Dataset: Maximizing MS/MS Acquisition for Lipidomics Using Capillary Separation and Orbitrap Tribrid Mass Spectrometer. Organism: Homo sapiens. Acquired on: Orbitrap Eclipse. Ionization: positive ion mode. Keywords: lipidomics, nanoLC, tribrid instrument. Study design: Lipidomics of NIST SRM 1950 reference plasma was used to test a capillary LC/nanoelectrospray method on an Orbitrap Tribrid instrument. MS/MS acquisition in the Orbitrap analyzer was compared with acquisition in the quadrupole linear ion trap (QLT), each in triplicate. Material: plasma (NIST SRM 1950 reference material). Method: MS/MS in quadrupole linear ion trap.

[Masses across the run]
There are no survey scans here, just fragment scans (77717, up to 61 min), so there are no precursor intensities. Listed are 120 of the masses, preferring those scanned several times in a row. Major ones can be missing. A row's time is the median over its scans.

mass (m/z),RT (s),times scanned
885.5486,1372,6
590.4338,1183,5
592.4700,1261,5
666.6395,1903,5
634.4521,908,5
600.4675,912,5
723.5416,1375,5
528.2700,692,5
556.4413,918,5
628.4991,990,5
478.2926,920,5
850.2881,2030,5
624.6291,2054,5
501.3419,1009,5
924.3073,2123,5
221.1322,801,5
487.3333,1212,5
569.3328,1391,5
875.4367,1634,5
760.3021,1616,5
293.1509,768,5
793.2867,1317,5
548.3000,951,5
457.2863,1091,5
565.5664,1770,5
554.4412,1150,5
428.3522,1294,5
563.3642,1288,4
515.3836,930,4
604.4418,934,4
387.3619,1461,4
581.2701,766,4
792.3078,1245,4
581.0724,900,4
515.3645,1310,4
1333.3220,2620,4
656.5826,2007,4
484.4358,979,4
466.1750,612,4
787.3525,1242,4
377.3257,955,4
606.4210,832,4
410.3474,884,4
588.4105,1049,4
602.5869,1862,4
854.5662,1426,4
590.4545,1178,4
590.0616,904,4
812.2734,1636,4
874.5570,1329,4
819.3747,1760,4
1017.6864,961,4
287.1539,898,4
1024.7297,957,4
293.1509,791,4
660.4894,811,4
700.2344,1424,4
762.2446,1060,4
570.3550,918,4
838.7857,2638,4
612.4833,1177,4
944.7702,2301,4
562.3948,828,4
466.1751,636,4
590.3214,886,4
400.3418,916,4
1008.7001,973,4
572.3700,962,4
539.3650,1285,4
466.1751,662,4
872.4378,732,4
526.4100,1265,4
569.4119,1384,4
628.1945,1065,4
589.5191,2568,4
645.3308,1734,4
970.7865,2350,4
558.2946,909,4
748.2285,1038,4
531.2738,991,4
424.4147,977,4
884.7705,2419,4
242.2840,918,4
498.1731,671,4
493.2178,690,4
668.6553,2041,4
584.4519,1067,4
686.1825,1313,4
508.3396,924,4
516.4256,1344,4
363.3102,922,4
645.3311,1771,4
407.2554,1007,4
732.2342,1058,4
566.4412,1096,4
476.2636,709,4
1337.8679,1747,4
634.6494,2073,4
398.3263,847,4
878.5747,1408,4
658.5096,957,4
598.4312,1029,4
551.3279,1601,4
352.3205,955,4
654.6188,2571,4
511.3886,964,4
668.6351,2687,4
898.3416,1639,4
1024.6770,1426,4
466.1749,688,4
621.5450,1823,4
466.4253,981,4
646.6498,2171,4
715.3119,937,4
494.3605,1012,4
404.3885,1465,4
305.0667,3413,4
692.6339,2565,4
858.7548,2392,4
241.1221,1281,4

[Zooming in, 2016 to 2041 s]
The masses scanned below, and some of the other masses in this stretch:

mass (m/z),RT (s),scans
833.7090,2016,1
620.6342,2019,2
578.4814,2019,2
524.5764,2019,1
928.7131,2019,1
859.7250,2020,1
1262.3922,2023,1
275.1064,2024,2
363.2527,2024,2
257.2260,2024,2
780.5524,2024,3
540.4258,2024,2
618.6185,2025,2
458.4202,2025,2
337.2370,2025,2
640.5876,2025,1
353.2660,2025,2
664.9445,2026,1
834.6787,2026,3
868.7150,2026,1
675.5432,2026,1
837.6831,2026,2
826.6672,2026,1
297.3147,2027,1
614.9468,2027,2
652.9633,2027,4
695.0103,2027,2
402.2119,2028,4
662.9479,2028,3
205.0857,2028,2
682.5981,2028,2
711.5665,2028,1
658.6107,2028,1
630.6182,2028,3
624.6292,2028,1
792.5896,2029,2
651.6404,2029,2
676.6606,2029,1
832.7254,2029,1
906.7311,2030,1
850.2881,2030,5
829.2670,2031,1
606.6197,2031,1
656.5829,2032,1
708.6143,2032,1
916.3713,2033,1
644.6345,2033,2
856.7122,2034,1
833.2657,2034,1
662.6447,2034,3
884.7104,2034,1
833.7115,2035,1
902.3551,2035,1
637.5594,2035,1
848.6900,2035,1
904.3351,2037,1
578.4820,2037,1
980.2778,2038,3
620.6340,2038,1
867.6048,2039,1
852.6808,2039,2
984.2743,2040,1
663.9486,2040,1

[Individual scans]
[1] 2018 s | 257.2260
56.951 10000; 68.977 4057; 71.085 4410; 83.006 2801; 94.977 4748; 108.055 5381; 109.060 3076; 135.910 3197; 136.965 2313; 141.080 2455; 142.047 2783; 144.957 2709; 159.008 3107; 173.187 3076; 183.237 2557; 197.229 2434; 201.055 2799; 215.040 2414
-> Formula: undetermined. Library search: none.

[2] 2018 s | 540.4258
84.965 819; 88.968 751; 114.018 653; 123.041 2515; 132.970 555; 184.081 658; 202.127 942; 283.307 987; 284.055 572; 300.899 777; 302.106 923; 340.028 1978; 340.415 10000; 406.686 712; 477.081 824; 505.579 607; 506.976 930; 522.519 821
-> Ion formula probably C31H58NO6+.

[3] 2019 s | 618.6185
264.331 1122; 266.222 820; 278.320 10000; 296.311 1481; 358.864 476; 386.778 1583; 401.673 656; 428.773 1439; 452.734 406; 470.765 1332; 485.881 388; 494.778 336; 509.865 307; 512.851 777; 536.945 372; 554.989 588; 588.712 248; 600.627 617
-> Ion formula probably C41H80NO2+. A better scan would help confirm this. Some main peaks are unassigned, so the spectrum may be mixed.

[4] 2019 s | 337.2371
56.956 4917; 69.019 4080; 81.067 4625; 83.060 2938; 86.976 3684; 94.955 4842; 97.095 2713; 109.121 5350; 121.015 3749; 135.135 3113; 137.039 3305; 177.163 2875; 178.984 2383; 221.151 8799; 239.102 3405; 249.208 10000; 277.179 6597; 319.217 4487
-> Ion formula probably C20H33O4+.

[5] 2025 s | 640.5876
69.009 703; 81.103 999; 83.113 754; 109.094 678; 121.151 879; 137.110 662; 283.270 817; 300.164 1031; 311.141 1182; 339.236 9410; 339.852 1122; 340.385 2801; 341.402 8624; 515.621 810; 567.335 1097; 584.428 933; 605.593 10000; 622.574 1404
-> Ion formula probably C39H78NO5+. Some main peaks are unassigned, so the spectrum may be mixed.

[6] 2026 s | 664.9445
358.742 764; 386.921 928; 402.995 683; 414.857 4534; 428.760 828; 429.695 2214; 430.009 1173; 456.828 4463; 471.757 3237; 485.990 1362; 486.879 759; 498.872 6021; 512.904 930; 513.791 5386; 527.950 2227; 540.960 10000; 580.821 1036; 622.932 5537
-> Likely inorganic or metal-containing ion. Confidence 0.65.

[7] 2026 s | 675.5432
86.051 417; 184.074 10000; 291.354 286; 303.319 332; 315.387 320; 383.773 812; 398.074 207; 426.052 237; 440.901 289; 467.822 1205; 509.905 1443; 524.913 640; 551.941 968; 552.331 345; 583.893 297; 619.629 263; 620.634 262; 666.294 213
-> [M+H]+ of SM 32:1;O2, C37H75N2O6P (rule-based lipid annotation).

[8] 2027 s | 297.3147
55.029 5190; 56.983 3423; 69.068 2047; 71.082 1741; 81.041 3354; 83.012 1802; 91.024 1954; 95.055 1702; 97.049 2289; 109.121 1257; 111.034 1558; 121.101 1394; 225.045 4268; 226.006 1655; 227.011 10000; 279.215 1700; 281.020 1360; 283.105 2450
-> Formula: undetermined. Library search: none.

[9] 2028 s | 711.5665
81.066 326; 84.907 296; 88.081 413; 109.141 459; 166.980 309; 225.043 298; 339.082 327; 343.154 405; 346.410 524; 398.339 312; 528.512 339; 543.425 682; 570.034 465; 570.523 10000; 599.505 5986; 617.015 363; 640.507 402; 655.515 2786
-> Candidate ion formulas, none certain: C44H75N2O5+ 0.09. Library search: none.

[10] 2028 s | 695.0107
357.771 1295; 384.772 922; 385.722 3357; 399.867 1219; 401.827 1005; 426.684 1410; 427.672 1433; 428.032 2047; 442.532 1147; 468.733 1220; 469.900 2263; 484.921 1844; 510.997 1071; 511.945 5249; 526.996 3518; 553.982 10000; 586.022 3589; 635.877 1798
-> Likely inorganic or metal-containing ion. Confidence 0.65.

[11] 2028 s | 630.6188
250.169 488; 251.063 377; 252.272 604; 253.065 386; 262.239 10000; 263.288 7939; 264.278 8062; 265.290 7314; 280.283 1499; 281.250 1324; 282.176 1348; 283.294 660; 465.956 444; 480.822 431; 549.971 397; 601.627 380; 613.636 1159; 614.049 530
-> Ion formula probably C42H80NO2+. A better scan would help confirm this. Some main peaks are unassigned, so the spectrum may be mixed.

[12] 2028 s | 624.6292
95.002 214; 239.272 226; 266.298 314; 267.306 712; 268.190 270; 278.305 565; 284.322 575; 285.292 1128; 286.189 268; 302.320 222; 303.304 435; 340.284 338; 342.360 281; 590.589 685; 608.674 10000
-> Composition C40H82NO3+; not identified further. A better scan would help confirm this. Some main peaks are unassigned, so the spectrum may be mixed.

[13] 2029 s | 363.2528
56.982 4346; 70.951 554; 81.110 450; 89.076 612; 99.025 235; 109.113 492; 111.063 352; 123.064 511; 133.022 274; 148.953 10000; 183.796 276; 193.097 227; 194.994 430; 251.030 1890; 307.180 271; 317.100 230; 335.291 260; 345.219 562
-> Composition C22H35O4+; not identified further. A better scan would help confirm this. Some main peaks are unassigned, so the spectrum may be mixed.

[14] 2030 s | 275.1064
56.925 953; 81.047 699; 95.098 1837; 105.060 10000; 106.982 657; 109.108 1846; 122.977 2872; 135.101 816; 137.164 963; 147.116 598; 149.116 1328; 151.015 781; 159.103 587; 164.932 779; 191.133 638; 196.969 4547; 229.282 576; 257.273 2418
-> Formula: undetermined. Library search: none.

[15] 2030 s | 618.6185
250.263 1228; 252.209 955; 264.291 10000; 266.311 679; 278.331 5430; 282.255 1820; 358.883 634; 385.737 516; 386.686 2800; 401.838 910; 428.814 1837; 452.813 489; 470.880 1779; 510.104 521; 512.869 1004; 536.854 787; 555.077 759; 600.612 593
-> Composition C41H80NO2+; not identified further. A better scan would help confirm this. Some main peaks are unassigned, so the spectrum may be mixed.

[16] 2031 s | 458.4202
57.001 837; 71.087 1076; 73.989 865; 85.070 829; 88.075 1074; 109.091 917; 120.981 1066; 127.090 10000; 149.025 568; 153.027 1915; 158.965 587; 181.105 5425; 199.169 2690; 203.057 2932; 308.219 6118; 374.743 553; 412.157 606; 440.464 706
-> Formula: undetermined. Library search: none.

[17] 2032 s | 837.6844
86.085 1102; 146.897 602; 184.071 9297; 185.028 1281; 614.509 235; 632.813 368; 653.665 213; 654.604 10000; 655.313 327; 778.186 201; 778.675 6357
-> Ion C49H94N2O6P+, likely [M+H]+ of C49H93N2O6P; structure open.

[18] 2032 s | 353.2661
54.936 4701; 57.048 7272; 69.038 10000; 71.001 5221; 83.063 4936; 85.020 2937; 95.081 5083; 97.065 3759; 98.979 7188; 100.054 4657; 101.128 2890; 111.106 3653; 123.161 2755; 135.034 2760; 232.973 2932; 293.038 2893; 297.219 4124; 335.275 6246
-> Formula: undetermined. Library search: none.

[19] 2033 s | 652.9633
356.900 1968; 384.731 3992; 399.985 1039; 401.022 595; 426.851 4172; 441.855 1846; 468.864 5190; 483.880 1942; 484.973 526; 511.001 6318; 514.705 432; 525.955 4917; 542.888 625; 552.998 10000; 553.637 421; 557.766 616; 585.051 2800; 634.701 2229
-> Likely inorganic or metal-containing ion. Confidence 0.65.

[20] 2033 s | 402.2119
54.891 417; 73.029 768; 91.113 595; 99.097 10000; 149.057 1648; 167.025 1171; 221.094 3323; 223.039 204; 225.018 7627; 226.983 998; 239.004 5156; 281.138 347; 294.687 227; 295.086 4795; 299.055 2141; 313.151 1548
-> Likely siloxane background ion. A better scan would help confirm this. Confidence 0.93.

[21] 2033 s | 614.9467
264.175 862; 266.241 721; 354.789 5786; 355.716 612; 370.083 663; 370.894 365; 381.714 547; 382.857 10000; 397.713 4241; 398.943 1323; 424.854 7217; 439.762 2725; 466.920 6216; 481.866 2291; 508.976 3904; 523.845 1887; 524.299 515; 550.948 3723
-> Likely inorganic or metal-containing ion. Confidence 0.65.

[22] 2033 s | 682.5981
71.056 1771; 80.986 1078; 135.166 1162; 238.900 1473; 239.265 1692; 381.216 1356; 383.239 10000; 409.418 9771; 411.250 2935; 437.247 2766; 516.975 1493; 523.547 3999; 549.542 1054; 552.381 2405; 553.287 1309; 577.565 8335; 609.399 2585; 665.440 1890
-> Ion formula probably C41H80NO6+. A better scan would help confirm this. Some main peaks are unassigned, so the spectrum may be mixed.

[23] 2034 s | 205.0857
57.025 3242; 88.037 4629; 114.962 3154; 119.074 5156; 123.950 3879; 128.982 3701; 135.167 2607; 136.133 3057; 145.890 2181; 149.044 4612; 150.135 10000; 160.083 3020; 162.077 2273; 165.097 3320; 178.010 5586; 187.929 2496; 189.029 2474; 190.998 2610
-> Formula: undetermined. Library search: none.

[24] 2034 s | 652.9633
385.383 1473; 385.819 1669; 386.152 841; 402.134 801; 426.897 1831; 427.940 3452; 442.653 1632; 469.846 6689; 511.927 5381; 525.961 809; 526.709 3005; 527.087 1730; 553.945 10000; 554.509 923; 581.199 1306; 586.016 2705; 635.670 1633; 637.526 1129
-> Likely inorganic or metal-containing ion. Confidence 0.65.

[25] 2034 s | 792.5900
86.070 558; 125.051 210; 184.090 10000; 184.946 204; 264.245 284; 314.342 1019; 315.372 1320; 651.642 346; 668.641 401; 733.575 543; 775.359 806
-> Ion formula probably C46H83NO7P+.

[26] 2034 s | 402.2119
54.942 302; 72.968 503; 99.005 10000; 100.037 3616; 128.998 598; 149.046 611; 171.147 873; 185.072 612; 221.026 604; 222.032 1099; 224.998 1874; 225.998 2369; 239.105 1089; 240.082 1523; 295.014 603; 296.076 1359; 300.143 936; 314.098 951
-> Likely siloxane background ion. A better scan would help confirm this. Confidence 0.93.

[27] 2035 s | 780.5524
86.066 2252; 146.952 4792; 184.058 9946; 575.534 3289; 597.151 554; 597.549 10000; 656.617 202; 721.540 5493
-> Ion formula probably C44H79NO8P+. A better scan would help confirm this.

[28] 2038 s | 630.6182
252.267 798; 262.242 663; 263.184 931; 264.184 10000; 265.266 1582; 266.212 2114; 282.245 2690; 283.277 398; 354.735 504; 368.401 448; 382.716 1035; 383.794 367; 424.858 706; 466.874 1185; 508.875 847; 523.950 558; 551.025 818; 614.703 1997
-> Ion formula probably C42H80NO2+. A better scan would help confirm this. Some main peaks are unassigned, so the spectrum may be mixed.

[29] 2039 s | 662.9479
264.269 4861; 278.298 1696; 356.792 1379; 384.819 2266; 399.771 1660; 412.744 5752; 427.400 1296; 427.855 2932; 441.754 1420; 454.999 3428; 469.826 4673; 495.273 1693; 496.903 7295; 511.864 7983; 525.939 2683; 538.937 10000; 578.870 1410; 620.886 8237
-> Likely inorganic or metal-containing ion. Confidence 0.65.

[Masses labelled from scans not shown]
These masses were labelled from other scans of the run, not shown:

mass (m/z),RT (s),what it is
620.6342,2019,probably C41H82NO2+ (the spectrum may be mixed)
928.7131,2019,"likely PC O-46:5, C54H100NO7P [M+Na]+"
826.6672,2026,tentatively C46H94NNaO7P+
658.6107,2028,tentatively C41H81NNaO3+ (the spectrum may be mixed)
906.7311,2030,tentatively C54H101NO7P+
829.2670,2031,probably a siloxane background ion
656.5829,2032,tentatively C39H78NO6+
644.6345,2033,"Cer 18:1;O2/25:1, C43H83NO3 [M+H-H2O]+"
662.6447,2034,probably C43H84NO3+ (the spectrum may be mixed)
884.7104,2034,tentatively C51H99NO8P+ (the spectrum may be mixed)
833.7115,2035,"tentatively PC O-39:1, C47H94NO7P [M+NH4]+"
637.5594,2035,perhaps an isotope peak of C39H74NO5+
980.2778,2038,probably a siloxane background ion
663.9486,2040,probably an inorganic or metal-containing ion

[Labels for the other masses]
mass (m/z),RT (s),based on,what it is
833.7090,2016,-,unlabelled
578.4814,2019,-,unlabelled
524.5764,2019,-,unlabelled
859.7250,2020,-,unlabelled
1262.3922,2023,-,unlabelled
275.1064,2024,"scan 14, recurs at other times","unlabelled (perhaps background, or a peak's tail)"
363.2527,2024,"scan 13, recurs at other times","probably C22H35O4+ (the spectrum may be mixed) (perhaps background, or a peak's tail)"
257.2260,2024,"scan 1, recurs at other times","unlabelled (perhaps background, or a peak's tail)"
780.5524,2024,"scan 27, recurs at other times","tentatively C44H79NO8P+ (perhaps background, or a peak's tail)"
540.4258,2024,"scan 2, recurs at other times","tentatively C31H58NO6+ (perhaps background, or a peak's tail)"
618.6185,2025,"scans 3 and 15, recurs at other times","tentatively C41H80NO2+ (the spectrum may be mixed) (perhaps background, or a peak's tail)"
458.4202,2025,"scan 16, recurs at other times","unlabelled (perhaps background, or a peak's tail)"
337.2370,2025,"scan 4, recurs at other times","tentatively C20H33O4+ (perhaps background, or a peak's tail)"
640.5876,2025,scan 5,tentatively C39H78NO5+ (the spectrum may be mixed)
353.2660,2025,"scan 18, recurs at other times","unlabelled (perhaps background, or a peak's tail)"
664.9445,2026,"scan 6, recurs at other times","probably an inorganic or metal-containing ion (perhaps background, or a peak's tail)"
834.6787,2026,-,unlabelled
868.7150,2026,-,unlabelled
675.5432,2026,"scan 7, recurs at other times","SM 32:1;O2, C37H75N2O6P [M+H]+ (perhaps background, or a peak's tail)"
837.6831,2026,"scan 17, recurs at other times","probably C49H93N2O6P [M+H]+ (perhaps background, or a peak's tail)"
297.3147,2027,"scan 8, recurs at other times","unlabelled (perhaps background, or a peak's tail)"
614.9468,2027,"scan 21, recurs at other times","probably an inorganic or metal-containing ion (perhaps background, or a peak's tail)"
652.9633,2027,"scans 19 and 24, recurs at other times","probably an inorganic or metal-containing ion (perhaps background, or a peak's tail)"
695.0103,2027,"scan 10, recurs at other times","probably an inorganic or metal-containing ion (perhaps background, or a peak's tail)"
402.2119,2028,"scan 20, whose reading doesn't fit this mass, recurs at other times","unlabelled (perhaps background, or a peak's tail)"
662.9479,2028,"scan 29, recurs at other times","probably an inorganic or metal-containing ion (perhaps background, or a peak's tail)"
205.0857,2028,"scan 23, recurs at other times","unlabelled (perhaps background, or a peak's tail)"
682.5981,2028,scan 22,tentatively C41H80NO6+ (the spectrum may be mixed)
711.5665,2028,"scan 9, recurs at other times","unlabelled (perhaps background, or a peak's tail)"
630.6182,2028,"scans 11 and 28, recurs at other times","tentatively C42H80NO2+ (the spectrum may be mixed) (perhaps background, or a peak's tail)"
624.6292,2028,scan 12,probably C40H82NO3+ (the spectrum may be mixed)
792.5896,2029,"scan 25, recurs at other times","tentatively C46H83NO7P+ (perhaps background, or a peak's tail)"
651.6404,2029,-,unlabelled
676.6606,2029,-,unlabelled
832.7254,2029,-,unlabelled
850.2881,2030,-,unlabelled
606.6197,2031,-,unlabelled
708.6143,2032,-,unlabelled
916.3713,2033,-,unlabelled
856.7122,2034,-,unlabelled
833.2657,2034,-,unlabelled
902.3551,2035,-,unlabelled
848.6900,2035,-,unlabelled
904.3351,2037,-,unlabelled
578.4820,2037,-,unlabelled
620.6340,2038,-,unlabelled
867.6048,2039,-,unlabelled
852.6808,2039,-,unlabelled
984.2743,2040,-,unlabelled